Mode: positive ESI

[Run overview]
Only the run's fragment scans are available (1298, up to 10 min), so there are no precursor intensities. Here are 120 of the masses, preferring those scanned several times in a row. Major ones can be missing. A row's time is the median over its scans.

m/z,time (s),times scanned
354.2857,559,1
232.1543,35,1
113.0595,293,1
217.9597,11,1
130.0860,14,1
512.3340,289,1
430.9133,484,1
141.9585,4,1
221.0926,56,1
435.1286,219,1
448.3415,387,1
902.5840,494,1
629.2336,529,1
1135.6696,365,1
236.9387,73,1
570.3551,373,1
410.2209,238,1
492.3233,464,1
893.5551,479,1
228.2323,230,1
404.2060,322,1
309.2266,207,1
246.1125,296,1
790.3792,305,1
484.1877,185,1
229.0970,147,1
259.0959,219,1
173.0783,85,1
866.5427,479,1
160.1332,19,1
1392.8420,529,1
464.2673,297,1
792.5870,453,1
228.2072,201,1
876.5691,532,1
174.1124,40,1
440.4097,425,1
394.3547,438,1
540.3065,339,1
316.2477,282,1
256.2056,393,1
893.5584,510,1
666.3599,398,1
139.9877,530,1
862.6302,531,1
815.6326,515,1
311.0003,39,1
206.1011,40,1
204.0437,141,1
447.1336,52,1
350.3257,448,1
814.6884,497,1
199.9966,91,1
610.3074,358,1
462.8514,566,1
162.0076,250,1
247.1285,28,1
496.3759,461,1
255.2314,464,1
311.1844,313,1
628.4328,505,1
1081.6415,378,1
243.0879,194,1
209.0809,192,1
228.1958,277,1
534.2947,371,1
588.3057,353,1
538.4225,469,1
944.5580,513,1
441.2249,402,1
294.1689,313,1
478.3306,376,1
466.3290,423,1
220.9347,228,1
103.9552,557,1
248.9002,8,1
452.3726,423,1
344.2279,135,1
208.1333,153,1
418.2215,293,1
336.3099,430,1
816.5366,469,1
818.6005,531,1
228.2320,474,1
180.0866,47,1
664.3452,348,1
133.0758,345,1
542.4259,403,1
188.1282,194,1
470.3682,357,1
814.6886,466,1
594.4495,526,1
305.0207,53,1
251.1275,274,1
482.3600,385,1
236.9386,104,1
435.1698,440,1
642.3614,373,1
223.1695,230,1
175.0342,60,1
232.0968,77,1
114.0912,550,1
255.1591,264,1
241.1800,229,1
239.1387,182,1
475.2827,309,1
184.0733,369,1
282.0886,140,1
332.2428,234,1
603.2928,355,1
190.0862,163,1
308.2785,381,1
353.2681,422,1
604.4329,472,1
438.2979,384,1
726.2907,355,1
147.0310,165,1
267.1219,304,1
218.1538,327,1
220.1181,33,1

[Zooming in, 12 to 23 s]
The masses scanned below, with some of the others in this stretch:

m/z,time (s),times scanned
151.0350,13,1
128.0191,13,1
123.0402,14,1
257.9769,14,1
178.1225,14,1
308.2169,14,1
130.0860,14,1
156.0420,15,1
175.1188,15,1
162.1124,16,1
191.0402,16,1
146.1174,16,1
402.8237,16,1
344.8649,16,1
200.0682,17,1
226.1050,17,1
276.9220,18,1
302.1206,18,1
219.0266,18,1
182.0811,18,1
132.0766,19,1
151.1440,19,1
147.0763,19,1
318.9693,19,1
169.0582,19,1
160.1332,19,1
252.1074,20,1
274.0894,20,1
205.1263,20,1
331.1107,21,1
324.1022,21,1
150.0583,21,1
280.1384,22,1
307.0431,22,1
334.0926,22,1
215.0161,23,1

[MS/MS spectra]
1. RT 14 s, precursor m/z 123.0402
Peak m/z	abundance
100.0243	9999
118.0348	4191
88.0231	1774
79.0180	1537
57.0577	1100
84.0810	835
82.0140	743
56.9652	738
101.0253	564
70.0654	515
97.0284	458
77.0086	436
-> Probably not a sample metabolite as such: magnesium adduct ion, MgC4H7N2O+.

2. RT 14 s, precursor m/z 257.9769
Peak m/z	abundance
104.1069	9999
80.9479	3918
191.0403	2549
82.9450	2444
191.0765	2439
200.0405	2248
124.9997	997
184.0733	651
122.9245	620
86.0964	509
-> Reads as inorganic or metal-containing ion. A better scan would help confirm this.

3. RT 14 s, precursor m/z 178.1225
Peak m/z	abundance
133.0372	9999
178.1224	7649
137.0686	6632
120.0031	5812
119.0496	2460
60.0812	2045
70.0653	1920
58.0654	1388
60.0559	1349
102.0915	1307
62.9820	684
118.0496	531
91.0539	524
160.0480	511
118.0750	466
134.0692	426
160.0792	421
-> The ion is C11H16NO+. A better scan would help confirm this.

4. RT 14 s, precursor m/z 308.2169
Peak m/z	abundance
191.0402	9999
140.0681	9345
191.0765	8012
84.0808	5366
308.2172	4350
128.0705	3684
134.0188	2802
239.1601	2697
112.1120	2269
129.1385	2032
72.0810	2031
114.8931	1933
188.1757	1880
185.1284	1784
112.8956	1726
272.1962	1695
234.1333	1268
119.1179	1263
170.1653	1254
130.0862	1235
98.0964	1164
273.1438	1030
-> The ion is C13H30N3O5+. A better scan would help confirm this.

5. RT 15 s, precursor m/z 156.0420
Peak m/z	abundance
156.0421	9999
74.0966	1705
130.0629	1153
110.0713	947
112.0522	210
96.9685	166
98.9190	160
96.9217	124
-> Reads as inorganic or metal-containing ion. A better scan would help confirm this.

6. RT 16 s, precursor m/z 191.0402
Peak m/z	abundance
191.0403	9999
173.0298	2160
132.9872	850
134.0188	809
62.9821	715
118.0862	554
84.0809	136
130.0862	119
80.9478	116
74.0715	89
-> Losses from the precursor: H2O to 173.0298.

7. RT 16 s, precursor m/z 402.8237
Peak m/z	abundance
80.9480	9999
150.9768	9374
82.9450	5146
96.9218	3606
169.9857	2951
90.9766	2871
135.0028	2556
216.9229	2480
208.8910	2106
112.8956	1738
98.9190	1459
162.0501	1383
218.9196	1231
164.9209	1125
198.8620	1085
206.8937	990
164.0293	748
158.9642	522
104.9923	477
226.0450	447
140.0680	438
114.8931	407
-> Reads as inorganic or metal-containing ion.

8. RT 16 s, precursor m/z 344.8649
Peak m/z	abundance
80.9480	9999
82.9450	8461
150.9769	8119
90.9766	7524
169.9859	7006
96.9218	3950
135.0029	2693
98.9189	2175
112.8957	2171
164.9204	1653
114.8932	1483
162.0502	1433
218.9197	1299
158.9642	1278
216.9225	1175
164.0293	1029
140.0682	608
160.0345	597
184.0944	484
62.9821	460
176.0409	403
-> Reads as inorganic or metal-containing ion.

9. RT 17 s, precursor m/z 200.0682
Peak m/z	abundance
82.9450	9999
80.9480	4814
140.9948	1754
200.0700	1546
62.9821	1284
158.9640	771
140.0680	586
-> Ion formula probably C7H15KNO3+. Another ion of the same compound would help confirm this. Much of the strong signal is not assigned to this ion.

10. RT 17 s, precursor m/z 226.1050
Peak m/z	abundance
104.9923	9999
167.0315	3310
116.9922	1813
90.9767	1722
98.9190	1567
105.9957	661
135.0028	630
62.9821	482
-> Ion formula probably C9H17NNaO4+. Much of the strong signal is not assigned to this ion.

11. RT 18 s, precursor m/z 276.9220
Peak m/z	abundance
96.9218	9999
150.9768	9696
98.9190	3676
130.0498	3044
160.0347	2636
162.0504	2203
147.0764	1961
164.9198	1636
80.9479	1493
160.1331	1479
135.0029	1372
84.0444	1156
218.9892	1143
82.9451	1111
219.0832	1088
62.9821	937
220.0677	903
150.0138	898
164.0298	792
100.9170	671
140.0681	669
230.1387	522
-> Unassigned.

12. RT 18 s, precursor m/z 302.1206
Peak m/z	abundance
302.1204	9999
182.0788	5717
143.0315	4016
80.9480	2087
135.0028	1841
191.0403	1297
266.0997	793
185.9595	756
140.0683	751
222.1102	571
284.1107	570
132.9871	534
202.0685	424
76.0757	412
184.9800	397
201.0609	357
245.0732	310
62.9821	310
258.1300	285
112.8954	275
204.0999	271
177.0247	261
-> [M+Na]+ of C11H21NO7; probably CC(C)C(NC(C=O)C(O)C(O)C(O)CO)C(=O)O or a near isomer.
Fragment ions: 76.0757: C3H10NO+ | 140.0683: C5H11NNaO2+ | 143.0315: C4H8NaO4+ | 182.0788: C7H13NNaO3+ | 202.0685: C6H13NNaO5+ | 222.1102: C10H17NNaO3+ | 284.1107: C11H19NNaO6+ | 302.1204: C11H21NNaO7+ (precursor)
Ranked candidates for C11H21NO7 [M+Na]+: CC(C)C(NC(C=O)C(O)C(O)C(O)CO)C(=O)O (38%) | CC(C)C(NC1OC(CO)C(O)C(O)C1O)C(=O)O (3%) | something else (59%)

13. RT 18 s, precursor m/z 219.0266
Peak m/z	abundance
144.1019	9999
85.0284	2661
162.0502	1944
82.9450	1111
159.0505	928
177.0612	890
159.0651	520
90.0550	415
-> Fragments with one fitting formula: 85.0284 C4H5O2+.

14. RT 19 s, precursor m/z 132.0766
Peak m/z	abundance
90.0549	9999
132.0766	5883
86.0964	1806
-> [M+H]+ of C4H9N3O2, probably Creatine, CN(CC(=O)O)C(=N)N. Likely class: Carboxylic acids and derivatives.
Fragment ions: 90.0549: C3H8NO2+ | 132.0766: C4H10N3O2+ (precursor)
Ranked candidates for C4H9N3O2 [M+H]+: Creatine, CN(CC(=O)O)C(=N)N (89%) | something else (11%)

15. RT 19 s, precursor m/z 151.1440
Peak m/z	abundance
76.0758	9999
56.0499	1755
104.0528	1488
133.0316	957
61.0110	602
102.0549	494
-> The ion is C6H19N2O2+.
Fragment ions: 56.0499: C3H6N+ | 76.0758: C3H10NO+

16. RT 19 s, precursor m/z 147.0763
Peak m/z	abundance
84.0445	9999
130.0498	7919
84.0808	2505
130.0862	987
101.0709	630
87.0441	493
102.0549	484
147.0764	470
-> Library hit: Glutamine; C5H10N2O3; [M+H]+; NC(CCC(=N)O)C(=O)O. Class: Organic acids and derivatives > Carboxylic acids and derivatives.
Fragment ions: 84.0445: C4H6NO+ | 101.0709: C4H9N2O+ | 102.0549: C4H8NO2+ | 130.0498: C5H8NO3+ | 147.0764: C5H11N2O3+ (precursor)

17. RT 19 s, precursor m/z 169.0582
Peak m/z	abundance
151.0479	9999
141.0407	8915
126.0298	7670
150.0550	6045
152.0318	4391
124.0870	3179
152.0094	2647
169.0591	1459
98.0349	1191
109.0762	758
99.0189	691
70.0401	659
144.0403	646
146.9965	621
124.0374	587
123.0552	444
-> Elutes with scan 16, and the two masses fit one molecule, C5H10N2O3, as [M+H]+ there and [M+Na]+ here. [M+Na]+ of C5H10N2O3, probably Glutamine, NC(=O)CCC(N)C(=O)O.

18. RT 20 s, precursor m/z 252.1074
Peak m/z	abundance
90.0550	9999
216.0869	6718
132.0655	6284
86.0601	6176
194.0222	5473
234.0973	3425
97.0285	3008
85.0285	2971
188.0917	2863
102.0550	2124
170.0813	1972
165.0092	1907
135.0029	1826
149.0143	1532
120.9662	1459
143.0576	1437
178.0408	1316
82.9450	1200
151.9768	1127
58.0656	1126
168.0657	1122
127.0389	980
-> C9H18NO7+; most likely C9H17NO7 as [M+H]+. No structure assigned.
Fragment ions: 58.0656: C3H8N+ | 85.0285: C4H5O2+ | 86.0601: C4H8NO+ | 90.0550: C3H8NO2+ | 97.0285: C5H5O2+ | 102.0550: C4H8NO2+ | 127.0389: C6H7O3+ | 132.0655: C5H10NO3+ | 168.0657: C8H10NO3+ | 170.0813: C8H12NO3+ | 188.0917: C8H14NO4+ | 216.0869: C9H14NO5+ | 234.0973: C9H16NO6+
Ranked candidates for C9H17NO7 [M+H]+: CC(NC(C=O)C(O)C(O)C(O)CO)C(=O)O (33%) | N-(1-deoxy-fructopyranos-1-yl)-alanine betaine, CC(NCC1(O)OCC(O)C(O)C1O)C(=O)O (14%) | N-(1-Deoxy-1-fructosyl)alanine, CC(NCC1(O)OC(CO)C(O)C1O)C(=O)O (11%) | something else (42%)

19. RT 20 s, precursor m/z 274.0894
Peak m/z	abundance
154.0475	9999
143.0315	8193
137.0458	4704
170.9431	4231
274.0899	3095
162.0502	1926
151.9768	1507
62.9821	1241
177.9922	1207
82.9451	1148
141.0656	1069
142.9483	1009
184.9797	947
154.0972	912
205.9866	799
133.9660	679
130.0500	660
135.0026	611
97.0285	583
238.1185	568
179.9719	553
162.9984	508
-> Elutes with scan 18, and the two masses fit one molecule, C9H17NO7, as [M+H]+ there and [M+Na]+ here. Tentatively CC(NC(C=O)C(O)C(O)C(O)CO)C(=O)O (C9H17NO7, [M+Na]+). A better scan would help confirm this.
Fragment ions: 97.0285: C5H5O2+ | 130.0500: C5H8NO3+ | 143.0315: C4H8NaO4+ | 154.0475: C5H9NNaO3+ | 274.0899: C9H17NNaO7+ (precursor)
Ranked candidates for C9H17NO7 [M+Na]+: CC(NC(C=O)C(O)C(O)C(O)CO)C(=O)O (68%) | CC(NC1C(O)OC(CO)C(O)C1O)C(=O)O (in silico) (3%) | something else (29%)

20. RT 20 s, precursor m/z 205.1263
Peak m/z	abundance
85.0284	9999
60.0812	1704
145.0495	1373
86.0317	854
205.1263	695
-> The ion is C9H18NO4+. Likely class: Carboxylic acids and derivatives. The selected precursor is its M+1 isotope peak.

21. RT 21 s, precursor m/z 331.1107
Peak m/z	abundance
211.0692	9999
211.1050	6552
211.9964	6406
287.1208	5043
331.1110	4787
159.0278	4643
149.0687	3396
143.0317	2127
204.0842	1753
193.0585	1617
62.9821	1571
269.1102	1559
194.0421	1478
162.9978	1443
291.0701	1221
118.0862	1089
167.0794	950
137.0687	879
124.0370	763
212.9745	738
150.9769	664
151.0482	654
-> C11H20N2NaO8+; most likely C11H20N2O8 as [M+Na]+. No structure assigned. Likely class: Carboxylic acids and derivatives. A better scan would help confirm this.
Fragment ions: 118.0862: C5H12NO2+ | 124.0370: C4H7NNaO2+ | 137.0687: C5H10N2NaO+ | 143.0317: C4H8NaO4+ | 149.0687: C6H10N2NaO+ | 151.0482: C5H8N2NaO2+ | 159.0278: C6H7O5+ | 162.9978: C3H3N2O6+ | 167.0794: C6H12N2NaO2+ | 193.0585: C7H10N2NaO3+ | 194.0421: C7H9NNaO4+ | 204.0842: C6H15NNaO5+ | 211.0692: C7H12N2NaO4+ | 211.1050: C8H16N2NaO3+ | 269.1102: C10H18N2NaO5+ | 287.1208: C10H20N2NaO6+ | 331.1110: C11H20N2NaO8+ (precursor)
Ranked candidates for C11H20N2O8 [M+Na]+: NC(=O)CCC(NC(C=O)C(O)C(O)C(O)CO)C(=O)O (in silico) (11%) | NC(CCC(=O)NC(C=O)C(O)C(O)C(O)CO)C(=O)O (3%) | something else (86%)

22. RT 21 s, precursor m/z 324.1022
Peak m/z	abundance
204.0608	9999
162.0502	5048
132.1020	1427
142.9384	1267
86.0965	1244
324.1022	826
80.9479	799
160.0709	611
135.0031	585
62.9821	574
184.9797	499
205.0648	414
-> Appears at about the same time as scan 12, and the two masses fit one molecule, C11H21NO7, as [M+Na]+ there and [M+2Na-H]+ here. From this scan alone: Losses from the precursor: C6H10O5 to 162.0502. Fragments with one fitting formula: 132.1020 C6H14NO2+, 86.0965 C5H12N+.

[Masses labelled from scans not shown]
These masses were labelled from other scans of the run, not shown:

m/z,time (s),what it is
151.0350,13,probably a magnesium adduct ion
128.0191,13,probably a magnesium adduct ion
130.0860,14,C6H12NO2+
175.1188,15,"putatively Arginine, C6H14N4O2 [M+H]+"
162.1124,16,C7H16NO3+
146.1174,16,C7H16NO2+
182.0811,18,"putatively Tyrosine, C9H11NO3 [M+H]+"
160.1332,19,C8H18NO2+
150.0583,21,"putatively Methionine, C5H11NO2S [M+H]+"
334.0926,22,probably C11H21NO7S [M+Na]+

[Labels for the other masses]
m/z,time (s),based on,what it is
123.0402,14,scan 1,probably a magnesium adduct ion
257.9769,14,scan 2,probably an inorganic or metal-containing ion
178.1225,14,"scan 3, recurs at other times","probably C11H16NO+ (perhaps background, or a peak's tail)"
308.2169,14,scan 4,probably C13H30N3O5+
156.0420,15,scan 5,probably an inorganic or metal-containing ion
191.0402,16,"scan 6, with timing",probably [M+2Na-H]+ of the molecule that gives 147.0763 (putatively Glutamine)
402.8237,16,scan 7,probably an inorganic or metal-containing ion
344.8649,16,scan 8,probably an inorganic or metal-containing ion
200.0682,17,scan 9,tentatively C7H15KNO3+ (the spectrum may be mixed)
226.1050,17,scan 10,tentatively C9H17NNaO4+ (the spectrum may be mixed)
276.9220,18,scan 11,unassigned
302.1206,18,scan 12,"likely CC(C)C(NC(C=O)C(O)C(O)C(O)CO)C(=O)O or an isomer, C11H21NO7 [M+Na]+"
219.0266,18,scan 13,unassigned
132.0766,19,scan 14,"likely Creatine, C4H9N3O2 [M+H]+"
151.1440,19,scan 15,C6H19N2O2+
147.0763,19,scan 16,"putatively Glutamine, C5H10N2O3 [M+H]+"
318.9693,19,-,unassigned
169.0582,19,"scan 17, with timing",probably [M+Na]+ of the molecule that gives 147.0763 (putatively Glutamine)
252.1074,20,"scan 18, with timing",probably [M+H]+ of the molecule that gives 274.0894 (tentatively CC(NC(C=O)C(O)C(O)C(O)CO)C(=O)O)
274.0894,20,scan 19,"tentatively CC(NC(C=O)C(O)C(O)C(O)CO)C(=O)O, C9H17NO7 [M+Na]+"
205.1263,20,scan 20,perhaps an isotope peak of C9H18NO4+
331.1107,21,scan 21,probably C11H20N2O8 [M+Na]+
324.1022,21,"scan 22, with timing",probably [M+2Na-H]+ of the molecule that gives 302.1206 (likely CC(C)C(NC(C=O)C(O)C(O)C(O)CO)C(=O)O or an isomer)
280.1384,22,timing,probably [M+H]+ of the molecule that gives 302.1206 (likely CC(C)C(NC(C=O)C(O)C(O)C(O)CO)C(=O)O or an isomer)
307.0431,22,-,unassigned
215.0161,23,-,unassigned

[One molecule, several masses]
- At 18 s, 3 masses probably come from one molecule, likely CC(C)C(NC(C=O)C(O)C(O)C(O)CO)C(=O)O or an isomer (C11H21NO7): 302.1206 [M+Na]+, 280.1384 [M+H]+ and 324.1022 [M+2Na-H]+.
- At 19 s, 3 masses probably come from one molecule, putatively Glutamine (C5H10N2O3): 147.0763 [M+H]+, 169.0582 [M+Na]+ and 191.0402 [M+2Na-H]+.
- At 20 s, 2 masses probably come from one molecule, tentatively CC(NC(C=O)C(O)C(O)C(O)CO)C(=O)O (C9H17NO7): 274.0894 [M+Na]+ and 252.1074 [M+H]+.